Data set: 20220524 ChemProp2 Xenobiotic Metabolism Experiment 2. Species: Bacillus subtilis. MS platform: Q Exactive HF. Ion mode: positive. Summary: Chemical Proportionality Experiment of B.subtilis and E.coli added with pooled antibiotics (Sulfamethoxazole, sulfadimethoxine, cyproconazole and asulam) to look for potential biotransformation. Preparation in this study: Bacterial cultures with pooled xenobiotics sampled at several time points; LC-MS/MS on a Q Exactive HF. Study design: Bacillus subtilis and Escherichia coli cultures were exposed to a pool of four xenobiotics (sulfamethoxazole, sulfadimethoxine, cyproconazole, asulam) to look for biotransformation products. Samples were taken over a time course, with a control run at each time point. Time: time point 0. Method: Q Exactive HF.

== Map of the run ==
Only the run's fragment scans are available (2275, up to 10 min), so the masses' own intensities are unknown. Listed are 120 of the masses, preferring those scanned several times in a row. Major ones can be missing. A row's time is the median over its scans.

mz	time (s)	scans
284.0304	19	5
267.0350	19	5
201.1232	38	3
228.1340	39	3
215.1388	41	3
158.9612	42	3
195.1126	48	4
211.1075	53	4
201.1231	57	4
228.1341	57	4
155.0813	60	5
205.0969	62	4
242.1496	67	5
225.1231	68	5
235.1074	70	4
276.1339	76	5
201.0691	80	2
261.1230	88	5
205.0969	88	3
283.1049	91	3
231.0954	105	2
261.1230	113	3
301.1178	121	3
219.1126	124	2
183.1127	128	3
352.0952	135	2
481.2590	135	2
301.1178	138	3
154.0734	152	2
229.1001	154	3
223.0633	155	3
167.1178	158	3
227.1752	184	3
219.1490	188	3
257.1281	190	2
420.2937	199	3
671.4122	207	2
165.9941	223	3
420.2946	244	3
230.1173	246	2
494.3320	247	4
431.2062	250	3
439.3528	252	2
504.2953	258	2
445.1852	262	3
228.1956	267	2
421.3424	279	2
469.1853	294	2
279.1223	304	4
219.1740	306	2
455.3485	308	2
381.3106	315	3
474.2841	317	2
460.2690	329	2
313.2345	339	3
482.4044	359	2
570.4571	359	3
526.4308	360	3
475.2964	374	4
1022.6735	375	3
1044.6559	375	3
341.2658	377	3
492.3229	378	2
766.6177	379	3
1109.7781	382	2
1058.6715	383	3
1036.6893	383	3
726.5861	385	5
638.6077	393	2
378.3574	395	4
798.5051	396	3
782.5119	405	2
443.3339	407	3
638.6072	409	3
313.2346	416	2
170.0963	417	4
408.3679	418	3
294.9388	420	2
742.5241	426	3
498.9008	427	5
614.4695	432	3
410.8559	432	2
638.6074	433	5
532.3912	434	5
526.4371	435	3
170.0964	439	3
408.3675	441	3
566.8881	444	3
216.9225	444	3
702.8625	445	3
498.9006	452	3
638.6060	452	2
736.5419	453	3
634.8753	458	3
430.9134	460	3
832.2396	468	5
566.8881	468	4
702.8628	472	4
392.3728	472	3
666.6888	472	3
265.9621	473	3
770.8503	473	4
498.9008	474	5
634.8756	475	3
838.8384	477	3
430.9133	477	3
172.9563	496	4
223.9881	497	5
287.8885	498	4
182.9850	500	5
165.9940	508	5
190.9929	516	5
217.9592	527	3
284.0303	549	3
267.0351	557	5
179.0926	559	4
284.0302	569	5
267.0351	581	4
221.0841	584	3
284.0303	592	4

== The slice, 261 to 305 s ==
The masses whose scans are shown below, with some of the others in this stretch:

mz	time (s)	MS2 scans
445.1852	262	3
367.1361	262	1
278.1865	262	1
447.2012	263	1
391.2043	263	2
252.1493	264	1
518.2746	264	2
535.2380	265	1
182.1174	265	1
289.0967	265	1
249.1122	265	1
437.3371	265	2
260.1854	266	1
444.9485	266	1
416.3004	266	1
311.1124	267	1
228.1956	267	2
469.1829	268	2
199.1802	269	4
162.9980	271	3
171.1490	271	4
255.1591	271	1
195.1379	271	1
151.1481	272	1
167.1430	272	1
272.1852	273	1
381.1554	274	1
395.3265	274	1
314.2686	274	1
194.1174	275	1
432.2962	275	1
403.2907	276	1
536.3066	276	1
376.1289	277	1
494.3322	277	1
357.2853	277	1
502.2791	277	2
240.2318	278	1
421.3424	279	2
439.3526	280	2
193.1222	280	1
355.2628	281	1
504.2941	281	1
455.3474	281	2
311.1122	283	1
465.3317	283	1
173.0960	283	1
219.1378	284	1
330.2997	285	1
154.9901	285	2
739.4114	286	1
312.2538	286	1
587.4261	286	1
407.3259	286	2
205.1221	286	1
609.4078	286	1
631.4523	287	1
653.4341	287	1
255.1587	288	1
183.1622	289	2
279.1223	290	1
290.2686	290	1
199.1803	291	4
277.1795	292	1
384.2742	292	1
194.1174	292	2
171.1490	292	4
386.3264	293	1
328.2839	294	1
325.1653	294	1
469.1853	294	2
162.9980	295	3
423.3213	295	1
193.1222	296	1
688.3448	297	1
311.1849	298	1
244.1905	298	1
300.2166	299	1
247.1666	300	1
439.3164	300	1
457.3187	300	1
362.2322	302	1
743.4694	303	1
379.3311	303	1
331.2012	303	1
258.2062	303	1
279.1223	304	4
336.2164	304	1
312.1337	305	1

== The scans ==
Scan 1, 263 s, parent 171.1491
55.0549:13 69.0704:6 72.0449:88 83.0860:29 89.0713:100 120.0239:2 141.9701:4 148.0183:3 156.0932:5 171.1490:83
Likely formula C9H18N2O ([M+H]+, ion C9H19N2O+).
Fragment ions:
  55.0549: C4H7+
  69.0704: C5H9+
  72.0449: C3H6NO+
  83.0860: C6H11+
  89.0713: C3H9N2O+
  171.1490: precursor
Structure candidates for C9H18N2O [M+H]+, most likely first:
  28% 3-Cyclohexyl-1,1-dimethylurea, CN(C)C(=O)NC1CCCCC1
  72% something else

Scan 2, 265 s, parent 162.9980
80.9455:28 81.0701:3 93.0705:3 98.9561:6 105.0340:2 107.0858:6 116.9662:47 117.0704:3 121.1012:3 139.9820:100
Likely inorganic or metal-containing ion.

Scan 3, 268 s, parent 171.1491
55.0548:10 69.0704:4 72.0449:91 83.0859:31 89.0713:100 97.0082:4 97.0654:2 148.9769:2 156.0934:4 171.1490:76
Likely formula C9H18N2O ([M+H]+, ion C9H19N2O+).
Fragment ions:
  55.0548: C4H7+
  69.0704: C5H9+
  72.0449: C3H6NO+
  83.0859: C6H11+
  89.0713: C3H9N2O+
  171.1490: precursor
Structure candidates for C9H18N2O [M+H]+, most likely first:
  28% 3-Cyclohexyl-1,1-dimethylurea, CN(C)C(=O)NC1CCCCC1
  72% something else

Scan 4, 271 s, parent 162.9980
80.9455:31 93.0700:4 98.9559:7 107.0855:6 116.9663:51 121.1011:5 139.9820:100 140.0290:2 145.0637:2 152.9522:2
Likely inorganic or metal-containing ion.

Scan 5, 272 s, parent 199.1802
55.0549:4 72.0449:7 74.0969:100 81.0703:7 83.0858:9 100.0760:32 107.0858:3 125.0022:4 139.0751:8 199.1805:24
Likely formula C11H22N2O ([M+H]+, ion C11H23N2O+). Class: Organic carbonic acids and derivatives.
Fragment ions:
  72.0449: C3H6NO+
  74.0969: C4H12N+
  81.0703: C6H9+
  83.0858: C6H11+
  100.0760: C5H10NO+
  199.1805: precursor
Structure candidates for C11H22N2O [M+H]+, most likely first:
  20% 3-cyclohexyl-1,1-diethylurea, CCN(CC)C(=O)NC1CCCCC1
  80% something else

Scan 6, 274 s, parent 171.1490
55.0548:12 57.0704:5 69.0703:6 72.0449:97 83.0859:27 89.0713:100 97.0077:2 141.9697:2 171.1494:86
Likely formula C9H18N2O ([M+H]+, ion C9H19N2O+).
Fragment ions:
  55.0548: C4H7+
  57.0704: C4H9+
  69.0703: C5H9+
  72.0449: C3H6NO+
  83.0859: C6H11+
  89.0713: C3H9N2O+
  171.1494: precursor
Structure candidates for C9H18N2O [M+H]+, most likely first:
  28% 3-Cyclohexyl-1,1-dimethylurea, CN(C)C(=O)NC1CCCCC1
  72% something else

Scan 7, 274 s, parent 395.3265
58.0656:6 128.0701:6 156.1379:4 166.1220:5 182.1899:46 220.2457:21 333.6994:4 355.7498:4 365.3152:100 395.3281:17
Ion formula C23H43N2O3+; adduct and structure open.

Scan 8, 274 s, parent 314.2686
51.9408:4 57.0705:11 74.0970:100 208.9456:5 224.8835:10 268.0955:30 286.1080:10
Likely formula C18H35NO3 ([M+H]+, ion C18H36NO3+).
Fragment ions:
  57.0705: C4H9+
  74.0970: C4H12N+
Structure candidates for C18H35NO3 [M+H]+, most likely first:
  9% 14-(butylamino)-14-oxotetradecanoic acid, CCCCNC(=O)CCCCCCCCCCCCC(=O)O
  5% CCN(CC)C(=O)CCCCCCCCCCCCC(=O)O (in silico)
  86% something else

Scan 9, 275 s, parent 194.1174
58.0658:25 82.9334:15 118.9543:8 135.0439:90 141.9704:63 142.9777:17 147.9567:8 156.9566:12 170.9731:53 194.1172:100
Ion formula C11H16NO2+; adduct and structure open. This scan alone may not settle the call.

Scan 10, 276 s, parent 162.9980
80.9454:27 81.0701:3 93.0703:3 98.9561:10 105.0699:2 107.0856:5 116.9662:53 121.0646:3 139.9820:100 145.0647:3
Likely inorganic or metal-containing ion.

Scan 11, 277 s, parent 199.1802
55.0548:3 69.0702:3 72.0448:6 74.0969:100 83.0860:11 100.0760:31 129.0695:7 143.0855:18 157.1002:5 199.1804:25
Likely formula C11H22N2O ([M+H]+, ion C11H23N2O+). Class: Organic carbonic acids and derivatives.
Fragment ions:
  72.0448: C3H6NO+
  74.0969: C4H12N+
  83.0860: C6H11+
  100.0760: C5H10NO+
  199.1804: precursor
Structure candidates for C11H22N2O [M+H]+, most likely first:
  20% 3-cyclohexyl-1,1-diethylurea, CCN(CC)C(=O)NC1CCCCC1
  80% something else

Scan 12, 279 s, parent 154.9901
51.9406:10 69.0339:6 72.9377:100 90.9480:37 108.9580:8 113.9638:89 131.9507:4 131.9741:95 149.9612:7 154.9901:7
Likely inorganic or metal-containing ion.

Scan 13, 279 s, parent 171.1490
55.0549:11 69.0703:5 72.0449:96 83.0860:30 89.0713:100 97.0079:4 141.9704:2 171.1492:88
Likely formula C9H18N2O ([M+H]+, ion C9H19N2O+).
Fragment ions:
  55.0549: C4H7+
  69.0703: C5H9+
  72.0449: C3H6NO+
  83.0860: C6H11+
  89.0713: C3H9N2O+
  171.1492: precursor
Structure candidates for C9H18N2O [M+H]+, most likely first:
  28% 3-Cyclohexyl-1,1-dimethylurea, CN(C)C(=O)NC1CCCCC1
  72% something else

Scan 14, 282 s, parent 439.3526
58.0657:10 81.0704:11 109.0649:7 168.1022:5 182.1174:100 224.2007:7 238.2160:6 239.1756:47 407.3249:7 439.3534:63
Best ion formula, uncertain: C25H47N2O4+.
Fragment ions:
  58.0657: C3H8N+
  81.0704: C6H9+
  109.0649: C7H9O+
  168.1022: C9H14NO2+
  182.1174: C10H16NO2+
  224.2007: C14H26NO+
  238.2160: C15H28NO+
  239.1756: C13H23N2O2+
  439.3534: precursor

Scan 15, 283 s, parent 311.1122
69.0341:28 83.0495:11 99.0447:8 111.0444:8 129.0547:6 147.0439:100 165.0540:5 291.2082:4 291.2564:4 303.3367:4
Ion formula C15H19O7+; adduct and structure open.
Fragment ions:
  69.0341: C4H5O+
  83.0495: C5H7O+
  99.0447: C5H7O2+
  111.0444: C6H7O2+
  129.0547: C6H9O3+
  147.0439: C9H7O2+
  165.0540: C9H9O3+

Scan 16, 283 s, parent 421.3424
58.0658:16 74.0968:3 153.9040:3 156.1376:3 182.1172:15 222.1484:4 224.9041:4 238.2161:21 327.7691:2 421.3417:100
Likely formula C25H44N2O3 ([M+H]+, ion C25H45N2O3+). This scan alone may not settle the call.
Fragment ions:
  58.0658: C3H8N+
  74.0968: C4H12N+
  156.1376: C9H18NO+
  182.1172: C10H16NO2+
  222.1484: C13H20NO2+
  238.2161: C15H28NO+
  421.3417: precursor
Structure candidates for C25H44N2O3 [M+H]+, most likely first:
  29% CC1(C)CC2(CC(C)(C)N1)OC1(CCCCCCCCCCC1)N(CC1CO1)C2=O
  12% CC1(C)CC2(CN(CC3CO3)C3(CCCCCCCCCCC3)O2)C(=O)C(C)(C)N1
  59% something else

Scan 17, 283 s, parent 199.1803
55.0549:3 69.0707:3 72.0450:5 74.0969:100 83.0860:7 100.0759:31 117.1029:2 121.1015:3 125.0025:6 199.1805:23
Likely formula C11H22N2O ([M+H]+, ion C11H23N2O+). Class: Organic carbonic acids and derivatives.
Fragment ions:
  72.0450: C3H6NO+
  74.0969: C4H12N+
  83.0860: C6H11+
  100.0759: C5H10NO+
  199.1805: precursor
Structure candidates for C11H22N2O [M+H]+, most likely first:
  20% 3-cyclohexyl-1,1-diethylurea, CCN(CC)C(=O)NC1CCCCC1
  80% something else

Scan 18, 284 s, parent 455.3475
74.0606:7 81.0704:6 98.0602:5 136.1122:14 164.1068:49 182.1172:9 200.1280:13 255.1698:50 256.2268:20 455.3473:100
Ion formula C25H47N2O5+; adduct and structure open.
Fragment ions:
  74.0606: C3H8NO+
  81.0704: C6H9+
  98.0602: C5H8NO+
  136.1122: C9H14N+
  164.1068: C10H14NO+
  182.1172: C10H16NO2+
  200.1280: C10H18NO3+
  255.1698: C13H23N2O3+
  256.2268: C15H30NO2+
  455.3473: precursor

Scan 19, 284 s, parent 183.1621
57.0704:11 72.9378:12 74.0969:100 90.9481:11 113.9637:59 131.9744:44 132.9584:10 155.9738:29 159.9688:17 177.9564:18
Unknown.

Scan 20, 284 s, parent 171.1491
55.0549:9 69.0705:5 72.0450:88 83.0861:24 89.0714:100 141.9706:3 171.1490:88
Likely formula C9H18N2O ([M+H]+, ion C9H19N2O+).
Fragment ions:
  55.0549: C4H7+
  69.0705: C5H9+
  72.0450: C3H6NO+
  83.0861: C6H11+
  89.0714: C3H9N2O+
  171.1490: precursor
Structure candidates for C9H18N2O [M+H]+, most likely first:
  28% 3-Cyclohexyl-1,1-dimethylurea, CN(C)C(=O)NC1CCCCC1
  72% something else

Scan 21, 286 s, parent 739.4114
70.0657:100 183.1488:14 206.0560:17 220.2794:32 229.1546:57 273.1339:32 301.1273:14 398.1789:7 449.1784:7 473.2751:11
Best ion formula, uncertain: C37H55N8O8+.
Fragment ions:
  70.0657: C4H8N+
  183.1488: C10H19N2O+
  206.0560: C9H8N3O3+
  229.1546: C11H21N2O3+
  301.1273: C12H19N3O6+•
  398.1789: C15H24N7O6+
  449.1784: C19H25N6O7+
  473.2751: C25H37N4O5+

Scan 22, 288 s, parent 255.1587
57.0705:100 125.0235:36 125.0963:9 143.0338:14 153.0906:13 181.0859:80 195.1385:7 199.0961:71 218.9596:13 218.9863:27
Likely formula C14H22O4 ([M+H]+, ion C14H23O4+).
Fragment ions:
  57.0705: C4H9+
  125.0235: C6H5O3+
  125.0963: C8H13O+
  143.0338: C6H7O4+
  153.0906: C9H13O2+
  181.0859: C10H13O3+
  195.1385: C12H19O2+
  199.0961: C10H15O4+
Structure candidates for C14H22O4 [M+H]+, most likely first:
  4% ditert-butyl (2Z,4E)-hexa-2,4-dienedioate, CC(C)(C)OC(=O)C=CC=CC(=O)OC(C)(C)C
  4% 2,4-ditert-butylhexa-2,4-dienedioic acid, CC(C)(C)C(=CC(=O)O)C=C(C(=O)O)C(C)(C)C
  4% CC(C)COC(=O)C=CC=CC(=O)OCC(C)C (in silico)
  88% something else

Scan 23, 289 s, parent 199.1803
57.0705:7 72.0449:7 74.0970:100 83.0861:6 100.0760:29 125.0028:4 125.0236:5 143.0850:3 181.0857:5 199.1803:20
Likely formula C11H22N2O ([M+H]+, ion C11H23N2O+). Class: Organic carbonic acids and derivatives.
Fragment ions:
  57.0705: C4H9+
  72.0449: C3H6NO+
  74.0970: C4H12N+
  83.0861: C6H11+
  100.0760: C5H10NO+
  199.1803: precursor
Structure candidates for C11H22N2O [M+H]+, most likely first:
  20% 3-cyclohexyl-1,1-diethylurea, CCN(CC)C(=O)NC1CCCCC1
  80% something else

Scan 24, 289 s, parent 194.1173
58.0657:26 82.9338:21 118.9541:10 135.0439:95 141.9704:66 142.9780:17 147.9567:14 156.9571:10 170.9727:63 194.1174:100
Ion formula C11H16NO2+; adduct and structure open. This scan alone may not settle the call.

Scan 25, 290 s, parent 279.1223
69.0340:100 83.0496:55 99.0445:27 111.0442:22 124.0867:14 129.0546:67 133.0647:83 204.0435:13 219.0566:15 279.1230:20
Ion formula C15H19O5+; adduct and structure open.
Fragment ions:
  69.0340: C4H5O+
  83.0496: C5H7O+
  99.0445: C5H7O2+
  111.0442: C6H7O2+
  129.0546: C6H9O3+
  133.0647: C9H9O+
  279.1230: precursor

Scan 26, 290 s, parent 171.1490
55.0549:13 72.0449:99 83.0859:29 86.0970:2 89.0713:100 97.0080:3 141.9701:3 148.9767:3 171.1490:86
Likely formula C9H18N2O ([M+H]+, ion C9H19N2O+).
Fragment ions:
  55.0549: C4H7+
  72.0449: C3H6NO+
  83.0859: C6H11+
  89.0713: C3H9N2O+
  171.1490: precursor
Structure candidates for C9H18N2O [M+H]+, most likely first:
  28% 3-Cyclohexyl-1,1-dimethylurea, CN(C)C(=O)NC1CCCCC1
  72% something else

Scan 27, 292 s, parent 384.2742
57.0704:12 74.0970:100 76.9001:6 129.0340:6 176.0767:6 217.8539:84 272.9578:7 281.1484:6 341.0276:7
Best ion formula, uncertain: C21H38NO5+.
Fragment ions:
  57.0704: C4H9+
  74.0970: C4H12N+
  129.0340: C9H5O+

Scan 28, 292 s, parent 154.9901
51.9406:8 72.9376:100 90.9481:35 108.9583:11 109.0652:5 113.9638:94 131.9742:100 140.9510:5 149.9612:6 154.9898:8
Likely inorganic or metal-containing ion.

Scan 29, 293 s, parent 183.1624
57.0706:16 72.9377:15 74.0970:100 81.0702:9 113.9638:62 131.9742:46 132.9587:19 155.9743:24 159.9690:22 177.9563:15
Unassigned.

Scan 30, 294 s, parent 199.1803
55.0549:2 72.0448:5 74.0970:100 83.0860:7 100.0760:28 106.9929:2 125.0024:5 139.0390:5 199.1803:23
Likely formula C11H22N2O ([M+H]+, ion C11H23N2O+). Class: Organic carbonic acids and derivatives.
Fragment ions:
  72.0448: C3H6NO+
  74.0970: C4H12N+
  83.0860: C6H11+
  100.0760: C5H10NO+
  199.1803: precursor
Structure candidates for C11H22N2O [M+H]+, most likely first:
  20% 3-cyclohexyl-1,1-diethylurea, CCN(CC)C(=O)NC1CCCCC1
  80% something else

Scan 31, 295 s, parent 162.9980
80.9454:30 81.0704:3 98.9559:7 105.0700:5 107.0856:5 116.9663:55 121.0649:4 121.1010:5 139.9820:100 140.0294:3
Likely inorganic or metal-containing ion.

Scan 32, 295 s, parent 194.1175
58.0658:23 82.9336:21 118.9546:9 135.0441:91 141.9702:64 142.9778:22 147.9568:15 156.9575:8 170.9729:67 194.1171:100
Ion formula C11H16NO2+; adduct and structure open. This scan alone may not settle the call.

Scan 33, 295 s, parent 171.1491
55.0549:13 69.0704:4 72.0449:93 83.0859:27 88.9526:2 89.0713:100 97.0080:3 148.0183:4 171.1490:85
Likely formula C9H18N2O ([M+H]+, ion C9H19N2O+).
Fragment ions:
  55.0549: C4H7+
  69.0704: C5H9+
  72.0449: C3H6NO+
  83.0859: C6H11+
  89.0713: C3H9N2O+
  171.1490: precursor
Structure candidates for C9H18N2O [M+H]+, most likely first:
  28% 3-Cyclohexyl-1,1-dimethylurea, CN(C)C(=O)NC1CCCCC1
  72% something else

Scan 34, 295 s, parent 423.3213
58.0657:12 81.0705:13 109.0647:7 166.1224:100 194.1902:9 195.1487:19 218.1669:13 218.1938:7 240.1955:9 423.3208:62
Ion formula C24H43N2O4+; adduct and structure open.
Fragment ions:
  58.0657: C3H8N+
  81.0705: C6H9+
  109.0647: C7H9O+
  166.1224: C10H16NO+
  194.1902: C13H24N+
  195.1487: C11H19N2O+
  218.1669: C15H22O+•
  240.1955: C14H26NO2+
  423.3208: precursor

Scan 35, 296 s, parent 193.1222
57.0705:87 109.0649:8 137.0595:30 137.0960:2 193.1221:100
Likely formula C12H16O2 ([M+H]+, ion C12H17O2+). Class: Benzene and substituted derivatives.
Fragment ions:
  57.0705: C4H9+
  109.0649: C7H9O+
  137.0595: C8H9O2+
  193.1221: precursor
Structure candidates for C12H16O2 [M+H]+, most likely first:
  10% 3-tert-butyl-4-methoxybenzaldehyde, COc1ccc(C=O)cc1C(C)(C)C
  5% 5-tert-butyl-2-methoxybenzaldehyde, COc1ccc(C(C)(C)C)cc1C=O
  85% something else

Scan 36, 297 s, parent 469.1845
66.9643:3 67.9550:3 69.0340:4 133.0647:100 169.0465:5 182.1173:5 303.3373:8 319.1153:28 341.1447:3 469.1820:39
Best ion formula, uncertain: C24H30NaO8+.
Fragment ions:
  69.0340: C4H5O+
  133.0647: C9H9O+
  169.0465: C6H10NaO4+
  319.1153: C15H20NaO6+
  469.1820: precursor

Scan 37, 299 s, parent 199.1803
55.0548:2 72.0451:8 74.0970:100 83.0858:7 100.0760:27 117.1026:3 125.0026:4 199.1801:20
Likely formula C11H22N2O ([M+H]+, ion C11H23N2O+). Class: Organic carbonic acids and derivatives.
Fragment ions:
  72.0451: C3H6NO+
  74.0970: C4H12N+
  83.0858: C6H11+
  100.0760: C5H10NO+
  199.1801: precursor
Structure candidates for C11H22N2O [M+H]+, most likely first:
  20% 3-cyclohexyl-1,1-diethylurea, CCN(CC)C(=O)NC1CCCCC1
  80% something else

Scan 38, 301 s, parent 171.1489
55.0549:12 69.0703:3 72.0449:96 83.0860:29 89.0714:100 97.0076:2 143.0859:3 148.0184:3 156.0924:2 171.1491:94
Likely formula C9H18N2O ([M+H]+, ion C9H19N2O+).
Fragment ions:
  55.0549: C4H7+
  72.0449: C3H6NO+
  83.0860: C6H11+
  89.0714: C3H9N2O+
  171.1491: precursor
Structure candidates for C9H18N2O [M+H]+, most likely first:
  28% 3-Cyclohexyl-1,1-dimethylurea, CN(C)C(=O)NC1CCCCC1
  72% something else

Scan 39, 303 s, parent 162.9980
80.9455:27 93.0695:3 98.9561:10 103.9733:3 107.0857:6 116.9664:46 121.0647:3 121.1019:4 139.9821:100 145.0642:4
Likely inorganic or metal-containing ion.

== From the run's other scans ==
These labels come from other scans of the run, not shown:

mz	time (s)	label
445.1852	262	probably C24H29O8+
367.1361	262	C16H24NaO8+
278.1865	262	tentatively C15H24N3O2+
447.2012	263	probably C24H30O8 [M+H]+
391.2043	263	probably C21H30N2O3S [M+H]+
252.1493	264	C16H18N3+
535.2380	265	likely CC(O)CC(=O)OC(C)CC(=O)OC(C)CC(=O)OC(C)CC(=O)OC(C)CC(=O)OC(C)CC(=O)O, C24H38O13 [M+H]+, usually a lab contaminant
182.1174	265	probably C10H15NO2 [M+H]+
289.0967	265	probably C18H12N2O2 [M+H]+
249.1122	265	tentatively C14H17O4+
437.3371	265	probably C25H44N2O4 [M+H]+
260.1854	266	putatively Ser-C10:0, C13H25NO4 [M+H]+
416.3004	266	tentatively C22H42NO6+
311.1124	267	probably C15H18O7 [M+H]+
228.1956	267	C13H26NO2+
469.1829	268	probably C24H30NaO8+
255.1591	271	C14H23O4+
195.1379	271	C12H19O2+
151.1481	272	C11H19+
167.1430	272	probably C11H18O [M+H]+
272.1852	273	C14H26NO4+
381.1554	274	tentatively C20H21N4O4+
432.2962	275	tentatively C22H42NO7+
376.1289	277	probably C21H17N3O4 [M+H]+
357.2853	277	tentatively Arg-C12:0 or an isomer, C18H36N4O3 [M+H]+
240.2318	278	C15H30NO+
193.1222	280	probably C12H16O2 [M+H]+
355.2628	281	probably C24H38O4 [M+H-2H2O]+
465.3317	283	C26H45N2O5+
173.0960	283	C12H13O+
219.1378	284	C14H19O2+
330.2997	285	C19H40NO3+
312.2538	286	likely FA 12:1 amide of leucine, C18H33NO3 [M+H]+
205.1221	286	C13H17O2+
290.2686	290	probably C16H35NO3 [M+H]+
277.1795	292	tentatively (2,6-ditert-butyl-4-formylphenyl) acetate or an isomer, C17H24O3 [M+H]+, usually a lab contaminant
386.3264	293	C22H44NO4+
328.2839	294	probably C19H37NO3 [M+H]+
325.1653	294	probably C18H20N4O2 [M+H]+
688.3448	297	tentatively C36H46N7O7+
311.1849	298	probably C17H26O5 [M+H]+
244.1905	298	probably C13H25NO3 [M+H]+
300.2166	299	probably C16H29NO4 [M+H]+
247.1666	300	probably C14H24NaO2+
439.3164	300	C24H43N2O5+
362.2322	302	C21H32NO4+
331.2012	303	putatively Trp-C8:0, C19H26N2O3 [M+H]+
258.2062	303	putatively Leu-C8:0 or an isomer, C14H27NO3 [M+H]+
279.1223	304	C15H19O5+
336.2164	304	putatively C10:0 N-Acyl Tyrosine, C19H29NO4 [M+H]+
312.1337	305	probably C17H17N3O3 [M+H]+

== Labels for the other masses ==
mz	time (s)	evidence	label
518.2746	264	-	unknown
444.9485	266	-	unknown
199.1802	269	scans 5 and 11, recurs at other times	probably C11H22N2O [M+H]+ (perhaps background, or a peak's tail)
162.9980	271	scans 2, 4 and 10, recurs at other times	probably an inorganic or metal-containing ion (perhaps background, or a peak's tail)
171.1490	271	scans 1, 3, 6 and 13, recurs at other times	probably C9H18N2O [M+H]+ (perhaps background, or a peak's tail)
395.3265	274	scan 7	probably C23H43N2O3+
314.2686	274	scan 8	probably C18H35NO3 [M+H]+
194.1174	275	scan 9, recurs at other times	probably C11H16NO2+ (perhaps background, or a peak's tail)
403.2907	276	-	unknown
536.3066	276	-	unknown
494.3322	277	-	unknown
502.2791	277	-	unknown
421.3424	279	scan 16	probably C25H44N2O3 [M+H]+
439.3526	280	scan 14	tentatively C25H47N2O4+
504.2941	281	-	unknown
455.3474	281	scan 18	C25H47N2O5+
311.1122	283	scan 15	C15H19O7+
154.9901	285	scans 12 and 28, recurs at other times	probably an inorganic or metal-containing ion (perhaps background, or a peak's tail)
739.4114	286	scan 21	tentatively C37H55N8O8+
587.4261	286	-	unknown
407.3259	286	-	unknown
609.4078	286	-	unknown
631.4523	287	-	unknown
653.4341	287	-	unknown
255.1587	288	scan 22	probably C14H22O4 [M+H]+
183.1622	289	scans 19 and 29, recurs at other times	unknown (perhaps background, or a peak's tail)
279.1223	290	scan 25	C15H19O5+
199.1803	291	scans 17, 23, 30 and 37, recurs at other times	probably C11H22N2O [M+H]+ (perhaps background, or a peak's tail)
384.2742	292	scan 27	tentatively C21H38NO5+
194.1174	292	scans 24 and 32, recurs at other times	probably C11H16NO2+ (perhaps background, or a peak's tail)
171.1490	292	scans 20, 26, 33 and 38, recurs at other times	probably C9H18N2O [M+H]+ (perhaps background, or a peak's tail)
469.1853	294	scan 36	tentatively C24H30NaO8+
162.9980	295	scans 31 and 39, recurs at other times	probably an inorganic or metal-containing ion (perhaps background, or a peak's tail)
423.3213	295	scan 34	C24H43N2O4+
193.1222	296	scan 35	probably C12H16O2 [M+H]+
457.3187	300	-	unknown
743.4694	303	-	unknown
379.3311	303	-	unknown